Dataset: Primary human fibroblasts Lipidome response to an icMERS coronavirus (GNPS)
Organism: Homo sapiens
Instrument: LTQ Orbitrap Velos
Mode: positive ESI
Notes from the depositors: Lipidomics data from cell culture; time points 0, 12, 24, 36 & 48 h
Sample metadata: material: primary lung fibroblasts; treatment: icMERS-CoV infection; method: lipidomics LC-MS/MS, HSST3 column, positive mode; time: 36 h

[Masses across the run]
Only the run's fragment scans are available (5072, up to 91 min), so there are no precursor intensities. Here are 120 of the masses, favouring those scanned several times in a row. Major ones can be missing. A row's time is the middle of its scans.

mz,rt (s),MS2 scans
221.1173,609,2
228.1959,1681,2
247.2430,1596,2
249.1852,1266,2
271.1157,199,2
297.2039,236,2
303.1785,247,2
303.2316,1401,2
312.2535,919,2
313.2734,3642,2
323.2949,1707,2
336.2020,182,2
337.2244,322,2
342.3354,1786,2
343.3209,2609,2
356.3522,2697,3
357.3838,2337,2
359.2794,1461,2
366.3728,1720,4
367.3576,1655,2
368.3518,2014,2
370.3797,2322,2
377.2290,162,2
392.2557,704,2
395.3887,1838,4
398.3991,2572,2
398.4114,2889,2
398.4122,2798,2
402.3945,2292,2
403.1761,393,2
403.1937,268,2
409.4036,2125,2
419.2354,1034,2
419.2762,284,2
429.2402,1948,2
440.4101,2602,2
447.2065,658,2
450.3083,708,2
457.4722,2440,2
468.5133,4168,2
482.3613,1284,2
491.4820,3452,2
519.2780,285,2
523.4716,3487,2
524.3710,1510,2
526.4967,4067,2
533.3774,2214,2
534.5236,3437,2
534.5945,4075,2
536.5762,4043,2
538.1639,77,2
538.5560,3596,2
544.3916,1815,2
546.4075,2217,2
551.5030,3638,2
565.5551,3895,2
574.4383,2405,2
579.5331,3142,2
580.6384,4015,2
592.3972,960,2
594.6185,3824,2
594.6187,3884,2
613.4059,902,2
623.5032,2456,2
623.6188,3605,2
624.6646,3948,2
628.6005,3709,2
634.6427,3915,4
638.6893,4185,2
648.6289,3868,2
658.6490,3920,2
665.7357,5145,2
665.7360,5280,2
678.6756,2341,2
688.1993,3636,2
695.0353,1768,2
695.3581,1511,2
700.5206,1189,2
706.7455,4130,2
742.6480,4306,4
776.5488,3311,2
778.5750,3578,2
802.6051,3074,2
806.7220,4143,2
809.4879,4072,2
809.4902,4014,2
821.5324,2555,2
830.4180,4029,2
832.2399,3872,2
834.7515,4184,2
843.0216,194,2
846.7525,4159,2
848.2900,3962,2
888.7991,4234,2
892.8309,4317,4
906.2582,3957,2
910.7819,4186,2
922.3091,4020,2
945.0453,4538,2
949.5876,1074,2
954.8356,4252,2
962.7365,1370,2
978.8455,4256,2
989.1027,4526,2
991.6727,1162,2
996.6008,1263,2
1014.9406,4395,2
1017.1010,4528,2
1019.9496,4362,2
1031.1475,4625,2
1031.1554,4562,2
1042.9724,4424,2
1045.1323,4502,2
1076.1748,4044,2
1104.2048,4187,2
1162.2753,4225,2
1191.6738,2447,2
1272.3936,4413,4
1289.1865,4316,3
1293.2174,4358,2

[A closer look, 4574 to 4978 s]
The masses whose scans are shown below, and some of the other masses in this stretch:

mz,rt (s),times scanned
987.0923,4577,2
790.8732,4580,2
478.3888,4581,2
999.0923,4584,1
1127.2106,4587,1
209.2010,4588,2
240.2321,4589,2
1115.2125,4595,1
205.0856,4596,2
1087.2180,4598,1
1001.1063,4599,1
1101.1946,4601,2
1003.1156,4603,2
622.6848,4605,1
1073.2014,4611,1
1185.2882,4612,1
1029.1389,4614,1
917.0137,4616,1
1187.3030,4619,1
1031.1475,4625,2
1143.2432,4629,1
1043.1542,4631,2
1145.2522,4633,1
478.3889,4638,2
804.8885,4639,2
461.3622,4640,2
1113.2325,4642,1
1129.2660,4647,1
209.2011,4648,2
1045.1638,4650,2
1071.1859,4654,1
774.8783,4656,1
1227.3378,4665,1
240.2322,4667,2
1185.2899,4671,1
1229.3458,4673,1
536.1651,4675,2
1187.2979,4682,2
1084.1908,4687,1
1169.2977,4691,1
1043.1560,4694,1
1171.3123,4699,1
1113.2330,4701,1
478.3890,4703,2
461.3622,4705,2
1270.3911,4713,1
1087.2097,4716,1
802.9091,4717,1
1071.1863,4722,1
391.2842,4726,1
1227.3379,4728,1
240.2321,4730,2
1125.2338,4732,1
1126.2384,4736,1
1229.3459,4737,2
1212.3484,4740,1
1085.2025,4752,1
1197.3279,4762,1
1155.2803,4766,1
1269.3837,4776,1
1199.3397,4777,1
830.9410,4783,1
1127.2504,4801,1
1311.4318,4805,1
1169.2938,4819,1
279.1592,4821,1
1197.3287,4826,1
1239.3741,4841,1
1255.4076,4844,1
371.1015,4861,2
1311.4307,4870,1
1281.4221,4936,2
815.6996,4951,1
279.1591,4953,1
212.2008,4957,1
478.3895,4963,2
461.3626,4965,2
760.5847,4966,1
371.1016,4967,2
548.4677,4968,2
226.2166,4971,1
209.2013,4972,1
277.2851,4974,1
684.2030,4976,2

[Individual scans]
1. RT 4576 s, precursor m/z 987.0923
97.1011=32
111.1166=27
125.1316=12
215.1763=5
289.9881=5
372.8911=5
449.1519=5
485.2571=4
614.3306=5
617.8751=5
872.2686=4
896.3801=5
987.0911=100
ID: Low-mass fragments fit 125.1316 C9H17+, 111.1166 C8H15+, 97.1011 C7H13+.

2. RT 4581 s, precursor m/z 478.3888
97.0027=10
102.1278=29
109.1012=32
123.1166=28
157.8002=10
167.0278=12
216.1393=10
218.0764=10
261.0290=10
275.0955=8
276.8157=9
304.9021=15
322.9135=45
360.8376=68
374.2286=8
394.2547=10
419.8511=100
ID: Low-mass fragments fit 123.1166 C9H15+, 109.1012 C8H13+, 102.1278 C6H16N+.

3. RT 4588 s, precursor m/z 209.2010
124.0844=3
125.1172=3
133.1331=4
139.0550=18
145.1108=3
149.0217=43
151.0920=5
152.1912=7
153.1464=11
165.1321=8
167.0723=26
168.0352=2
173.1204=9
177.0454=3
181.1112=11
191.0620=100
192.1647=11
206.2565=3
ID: Ion formula C13H25N2+; adduct and structure open. A better scan would help confirm this. Some main peaks are unassigned, so the spectrum may be mixed.

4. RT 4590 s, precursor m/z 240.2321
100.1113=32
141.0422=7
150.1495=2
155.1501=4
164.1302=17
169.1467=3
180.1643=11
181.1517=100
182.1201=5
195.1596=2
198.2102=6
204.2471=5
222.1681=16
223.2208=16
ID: Best ion formula, uncertain: C15H30NO+. A better scan would help confirm this. Some main peaks are unassigned, so the spectrum may be mixed.

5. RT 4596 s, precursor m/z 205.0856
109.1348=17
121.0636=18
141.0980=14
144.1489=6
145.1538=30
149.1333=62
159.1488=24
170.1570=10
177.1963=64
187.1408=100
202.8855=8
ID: Best ion formula, uncertain: C12H13O3+. Some main peaks are unassigned, so the spectrum may be mixed.

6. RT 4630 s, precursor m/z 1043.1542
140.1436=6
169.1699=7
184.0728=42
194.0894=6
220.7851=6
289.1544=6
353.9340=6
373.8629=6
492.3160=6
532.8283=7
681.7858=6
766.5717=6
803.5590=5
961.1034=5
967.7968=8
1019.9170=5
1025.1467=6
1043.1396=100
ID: Precursor loses H2O to 1025.1467. Low-mass fragments fit 169.1699 C10H21N2+, 140.1436 C9H18N+.

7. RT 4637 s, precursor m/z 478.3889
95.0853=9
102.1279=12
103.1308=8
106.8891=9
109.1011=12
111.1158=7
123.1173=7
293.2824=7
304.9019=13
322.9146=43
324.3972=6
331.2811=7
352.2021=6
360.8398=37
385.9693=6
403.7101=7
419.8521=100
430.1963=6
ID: Best ion formula, uncertain: C29H52NO4+. A better scan would help confirm this.

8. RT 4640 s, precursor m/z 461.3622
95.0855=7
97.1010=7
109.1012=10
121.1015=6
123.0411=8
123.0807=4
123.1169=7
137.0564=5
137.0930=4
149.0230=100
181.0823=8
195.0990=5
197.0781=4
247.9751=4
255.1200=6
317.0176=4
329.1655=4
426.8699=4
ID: Best ion formula, uncertain: C29H49O4+. Class: Benzene and substituted derivatives.
Fragment ions:
  95.0855 C7H11+
  97.1010 C7H13+
  109.1012 C8H13+
  121.1015 C9H13+
  123.0807 C8H11O+
  123.1169 C9H15+
  149.0230 C8H5O3+
Possible structures for C29H48O4 [M+H]+ (probability):
  1-O-decyl 2-O-undecyl benzene-1,2-dicarboxylate, CCCCCCCCCCCOC(=O)c1ccccc1C(=O)OCCCCCCCCCC: 0.19
  1-O-decyl 2-O-(9-methyldecyl) benzene-1,2-dicarboxylate, CCCCCCCCCCOC(=O)c1ccccc1C(=O)OCCCCCCCCC(C)C: 0.08
  2-O-(8-methylnonyl) 1-O-undecyl benzene-1,2-dicarboxylate, CCCCCCCCCCCOC(=O)c1ccccc1C(=O)OCCCCCCCC(C)C: 0.04
  none of these: 0.69

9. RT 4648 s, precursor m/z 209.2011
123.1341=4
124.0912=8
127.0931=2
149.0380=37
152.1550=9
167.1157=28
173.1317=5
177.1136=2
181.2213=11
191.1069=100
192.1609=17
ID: Ion formula C13H25N2+; adduct and structure open. A better scan would help confirm this. Some main peaks are unassigned, so the spectrum may be mixed.

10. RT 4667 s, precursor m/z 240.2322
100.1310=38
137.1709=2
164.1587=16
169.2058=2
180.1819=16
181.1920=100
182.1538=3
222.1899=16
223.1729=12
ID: Best ion formula, uncertain: C15H30NO+. A better scan would help confirm this. Some main peaks are unassigned, so the spectrum may be mixed.

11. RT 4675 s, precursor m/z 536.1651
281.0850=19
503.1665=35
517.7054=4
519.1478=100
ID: Reads as siloxane background ion. A better scan would help confirm this.

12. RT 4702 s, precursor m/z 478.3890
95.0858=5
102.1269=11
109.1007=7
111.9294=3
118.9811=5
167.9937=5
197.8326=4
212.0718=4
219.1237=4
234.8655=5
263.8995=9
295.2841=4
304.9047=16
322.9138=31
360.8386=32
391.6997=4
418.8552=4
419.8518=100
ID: Best ion formula, uncertain: C29H52NO4+. A better scan would help confirm this. Some main peaks are unassigned, so the spectrum may be mixed.

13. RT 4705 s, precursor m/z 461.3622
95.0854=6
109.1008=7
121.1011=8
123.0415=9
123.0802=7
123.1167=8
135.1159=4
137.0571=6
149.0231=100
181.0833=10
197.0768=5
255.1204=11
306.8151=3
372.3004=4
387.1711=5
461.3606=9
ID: Likely formula C29H48O4 ([M+H]+, ion C29H49O4+). Class: Benzene and substituted derivatives. A better scan would help confirm this.
Fragment ions:
  95.0854 C7H11+
  109.1008 C8H13+
  121.1011 C9H13+
  123.0802 C8H11O+
  123.1167 C9H15+
  149.0231 C8H5O3+
  461.3606 C29H49O4+ precursor
Possible structures for C29H48O4 [M+H]+ (probability):
  1-O-decyl 2-O-undecyl benzene-1,2-dicarboxylate, CCCCCCCCCCCOC(=O)c1ccccc1C(=O)OCCCCCCCCCC: 0.11
  2-henicosoxycarbonylbenzoic acid, CCCCCCCCCCCCCCCCCCCCCOC(=O)c1ccccc1C(=O)O: 0.10
  none of these: 0.79

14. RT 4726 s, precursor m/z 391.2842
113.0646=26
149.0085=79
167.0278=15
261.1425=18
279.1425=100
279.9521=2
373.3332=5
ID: Best ion formula, uncertain: C24H39O4+. Some main peaks are unassigned, so the spectrum may be mixed.

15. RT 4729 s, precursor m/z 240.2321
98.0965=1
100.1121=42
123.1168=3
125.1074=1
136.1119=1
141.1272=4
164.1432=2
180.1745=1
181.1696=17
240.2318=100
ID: Best ion formula, uncertain: C15H30NO+.
Fragment ions:
  100.1121 C6H14N+
  123.1168 C9H15+
  141.1272 C9H17O+ loss of C6H13N
  240.2318 C15H30NO+ precursor

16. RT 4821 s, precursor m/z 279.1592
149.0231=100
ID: Tentatively Dibutyl phthalate, CCCCOC(=O)c1ccccc1C(=O)OCCCC or a related isomer (C16H22O4, [M+H]+). Class: Benzene and substituted derivatives.
Fragment ions:
  149.0231 C8H5O3+

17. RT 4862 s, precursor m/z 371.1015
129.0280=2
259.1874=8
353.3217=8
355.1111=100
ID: Reads as siloxane background ion. A better scan would help confirm this.

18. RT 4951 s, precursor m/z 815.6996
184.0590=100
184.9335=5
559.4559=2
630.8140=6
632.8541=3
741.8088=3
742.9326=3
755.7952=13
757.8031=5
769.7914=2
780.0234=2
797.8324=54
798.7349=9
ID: Best ion formula, uncertain: C47H96N2O6P+.

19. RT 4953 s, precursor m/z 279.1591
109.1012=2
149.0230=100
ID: Tentatively Dibutyl phthalate, CCCCOC(=O)c1ccccc1C(=O)OCCCC or a related isomer (C16H22O4, [M+H]+). Class: Benzene and substituted derivatives.
Fragment ions:
  149.0230 C8H5O3+

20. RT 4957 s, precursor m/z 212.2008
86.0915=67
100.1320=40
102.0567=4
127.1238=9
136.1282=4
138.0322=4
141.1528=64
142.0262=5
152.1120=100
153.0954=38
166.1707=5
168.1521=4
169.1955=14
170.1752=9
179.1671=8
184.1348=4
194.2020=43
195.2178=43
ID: Best ion formula, uncertain: C13H26NO+. Some main peaks are unassigned, so the spectrum may be mixed.

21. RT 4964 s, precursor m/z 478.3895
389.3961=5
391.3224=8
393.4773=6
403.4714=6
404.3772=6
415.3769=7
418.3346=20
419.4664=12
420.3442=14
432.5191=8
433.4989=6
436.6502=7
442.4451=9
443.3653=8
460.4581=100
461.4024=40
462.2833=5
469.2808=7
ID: Best ion formula, uncertain: C29H52NO4+. Some main peaks are unassigned, so the spectrum may be mixed.

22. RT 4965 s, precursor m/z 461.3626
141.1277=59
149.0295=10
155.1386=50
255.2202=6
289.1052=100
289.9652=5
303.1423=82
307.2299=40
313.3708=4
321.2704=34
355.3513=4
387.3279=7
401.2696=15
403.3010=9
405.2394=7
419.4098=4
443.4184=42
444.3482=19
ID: Best ion formula, uncertain: C29H49O4+. A better scan would help confirm this. Some main peaks are unassigned, so the spectrum may be mixed.

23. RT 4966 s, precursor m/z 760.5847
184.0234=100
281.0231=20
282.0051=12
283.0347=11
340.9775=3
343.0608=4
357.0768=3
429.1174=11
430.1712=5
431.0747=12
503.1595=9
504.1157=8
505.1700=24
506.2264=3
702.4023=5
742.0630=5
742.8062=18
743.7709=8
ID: Ion formula C42H83NO8P+; adduct and structure open.

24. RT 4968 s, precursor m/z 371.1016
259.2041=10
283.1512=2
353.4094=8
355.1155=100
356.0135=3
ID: Reads as siloxane background ion. A better scan would help confirm this.

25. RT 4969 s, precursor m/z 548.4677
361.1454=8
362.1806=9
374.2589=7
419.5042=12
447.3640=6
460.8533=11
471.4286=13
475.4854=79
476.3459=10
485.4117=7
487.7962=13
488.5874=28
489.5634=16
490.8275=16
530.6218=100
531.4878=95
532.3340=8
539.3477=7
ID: Best ion formula, uncertain: C34H62NO4+. A better scan would help confirm this. Some main peaks are unassigned, so the spectrum may be mixed.

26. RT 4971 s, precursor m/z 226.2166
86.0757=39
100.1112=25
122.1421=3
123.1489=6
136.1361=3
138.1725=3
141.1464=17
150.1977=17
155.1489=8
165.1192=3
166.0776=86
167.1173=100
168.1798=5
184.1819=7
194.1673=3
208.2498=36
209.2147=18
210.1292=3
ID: Best ion formula, uncertain: C14H28NO+. A better scan would help confirm this. Some main peaks are unassigned, so the spectrum may be mixed.

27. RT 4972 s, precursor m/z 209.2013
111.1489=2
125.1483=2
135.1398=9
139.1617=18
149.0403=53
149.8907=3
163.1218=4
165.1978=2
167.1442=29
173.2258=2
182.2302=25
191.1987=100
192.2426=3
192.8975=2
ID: Best ion formula, uncertain: C13H25N2+. A better scan would help confirm this. Some main peaks are unassigned, so the spectrum may be mixed.

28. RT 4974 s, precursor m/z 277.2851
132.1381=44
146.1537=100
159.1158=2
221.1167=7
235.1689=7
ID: Low-mass fragments fit 146.1537 C8H20NO+, 132.1381 C7H18NO+.

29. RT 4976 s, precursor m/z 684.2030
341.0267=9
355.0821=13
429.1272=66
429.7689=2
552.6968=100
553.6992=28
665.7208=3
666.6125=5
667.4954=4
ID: Reads as siloxane background ion. A better scan would help confirm this.

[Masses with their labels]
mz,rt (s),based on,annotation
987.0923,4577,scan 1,unlabelled
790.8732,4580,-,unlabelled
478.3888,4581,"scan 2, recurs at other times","unlabelled (perhaps background, or a peak's tail)"
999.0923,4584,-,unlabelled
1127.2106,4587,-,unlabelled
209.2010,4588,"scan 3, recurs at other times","probably C13H25N2+ (the spectrum may be mixed) (perhaps background, or a peak's tail)"
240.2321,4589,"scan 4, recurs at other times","tentatively C15H30NO+ (the spectrum may be mixed) (perhaps background, or a peak's tail)"
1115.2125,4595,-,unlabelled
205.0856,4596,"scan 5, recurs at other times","tentatively C12H13O3+ (the spectrum may be mixed) (perhaps background, or a peak's tail)"
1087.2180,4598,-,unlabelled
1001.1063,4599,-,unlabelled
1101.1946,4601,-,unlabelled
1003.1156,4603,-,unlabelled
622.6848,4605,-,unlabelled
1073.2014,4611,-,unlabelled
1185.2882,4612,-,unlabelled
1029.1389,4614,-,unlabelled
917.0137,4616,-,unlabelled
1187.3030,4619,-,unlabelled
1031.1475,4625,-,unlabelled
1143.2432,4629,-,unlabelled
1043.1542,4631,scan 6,unlabelled
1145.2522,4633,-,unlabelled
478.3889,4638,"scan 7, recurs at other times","tentatively C29H52NO4+ (perhaps background, or a peak's tail)"
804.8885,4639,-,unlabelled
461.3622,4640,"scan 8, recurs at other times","tentatively C29H49O4+ (perhaps background, or a peak's tail)"
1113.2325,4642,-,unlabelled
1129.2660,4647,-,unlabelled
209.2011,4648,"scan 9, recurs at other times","probably C13H25N2+ (the spectrum may be mixed) (perhaps background, or a peak's tail)"
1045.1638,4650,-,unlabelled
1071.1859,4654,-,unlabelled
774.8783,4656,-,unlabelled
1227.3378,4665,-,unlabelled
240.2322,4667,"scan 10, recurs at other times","tentatively C15H30NO+ (the spectrum may be mixed) (perhaps background, or a peak's tail)"
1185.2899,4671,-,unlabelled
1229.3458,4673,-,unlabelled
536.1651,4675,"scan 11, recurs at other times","probably a siloxane background ion (perhaps background, or a peak's tail)"
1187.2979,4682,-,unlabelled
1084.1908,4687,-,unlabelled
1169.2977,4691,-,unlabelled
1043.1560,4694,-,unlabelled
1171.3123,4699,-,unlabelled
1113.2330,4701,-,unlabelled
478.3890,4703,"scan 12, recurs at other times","tentatively C29H52NO4+ (the spectrum may be mixed) (perhaps background, or a peak's tail)"
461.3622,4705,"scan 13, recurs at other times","probably C29H48O4 [M+H]+ (perhaps background, or a peak's tail)"
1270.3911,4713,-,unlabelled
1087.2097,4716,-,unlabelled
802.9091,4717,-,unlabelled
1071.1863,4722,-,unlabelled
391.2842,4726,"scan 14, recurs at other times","tentatively C24H39O4+ (the spectrum may be mixed) (perhaps background, or a peak's tail)"
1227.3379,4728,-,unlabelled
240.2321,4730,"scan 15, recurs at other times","tentatively C15H30NO+ (perhaps background, or a peak's tail)"
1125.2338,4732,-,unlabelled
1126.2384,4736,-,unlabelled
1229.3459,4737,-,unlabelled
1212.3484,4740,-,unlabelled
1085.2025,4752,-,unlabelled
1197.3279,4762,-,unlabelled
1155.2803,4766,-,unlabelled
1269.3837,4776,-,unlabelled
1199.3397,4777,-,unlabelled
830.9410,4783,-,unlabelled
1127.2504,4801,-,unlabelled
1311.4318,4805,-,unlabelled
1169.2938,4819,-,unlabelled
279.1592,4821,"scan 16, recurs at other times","tentatively Dibutyl phthalate or an isomer, C16H22O4 [M+H]+, usually a lab contaminant (perhaps background, or a peak's tail)"
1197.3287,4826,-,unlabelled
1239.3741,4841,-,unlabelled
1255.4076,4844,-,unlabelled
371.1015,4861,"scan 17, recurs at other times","probably a siloxane background ion (perhaps background, or a peak's tail)"
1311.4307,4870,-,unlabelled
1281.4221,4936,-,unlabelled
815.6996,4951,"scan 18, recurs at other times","tentatively C47H96N2O6P+ (perhaps background, or a peak's tail)"
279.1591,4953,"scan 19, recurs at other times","tentatively Dibutyl phthalate or an isomer, C16H22O4 [M+H]+, usually a lab contaminant (perhaps background, or a peak's tail)"
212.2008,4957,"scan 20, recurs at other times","tentatively C13H26NO+ (the spectrum may be mixed) (perhaps background, or a peak's tail)"
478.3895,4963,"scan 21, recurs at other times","tentatively C29H52NO4+ (the spectrum may be mixed) (perhaps background, or a peak's tail)"
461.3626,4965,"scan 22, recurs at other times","tentatively C29H49O4+ (the spectrum may be mixed) (perhaps background, or a peak's tail)"
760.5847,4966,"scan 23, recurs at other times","probably C42H83NO8P+ (perhaps background, or a peak's tail)"
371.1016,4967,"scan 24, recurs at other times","probably a siloxane background ion (perhaps background, or a peak's tail)"
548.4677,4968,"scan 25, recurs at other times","tentatively C34H62NO4+ (the spectrum may be mixed) (perhaps background, or a peak's tail)"
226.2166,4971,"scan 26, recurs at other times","tentatively C14H28NO+ (the spectrum may be mixed) (perhaps background, or a peak's tail)"
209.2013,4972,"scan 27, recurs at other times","tentatively C13H25N2+ (the spectrum may be mixed) (perhaps background, or a peak's tail)"
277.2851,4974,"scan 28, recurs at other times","unlabelled (perhaps background, or a peak's tail)"
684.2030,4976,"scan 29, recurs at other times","probably a siloxane background ion (perhaps background, or a peak's tail)"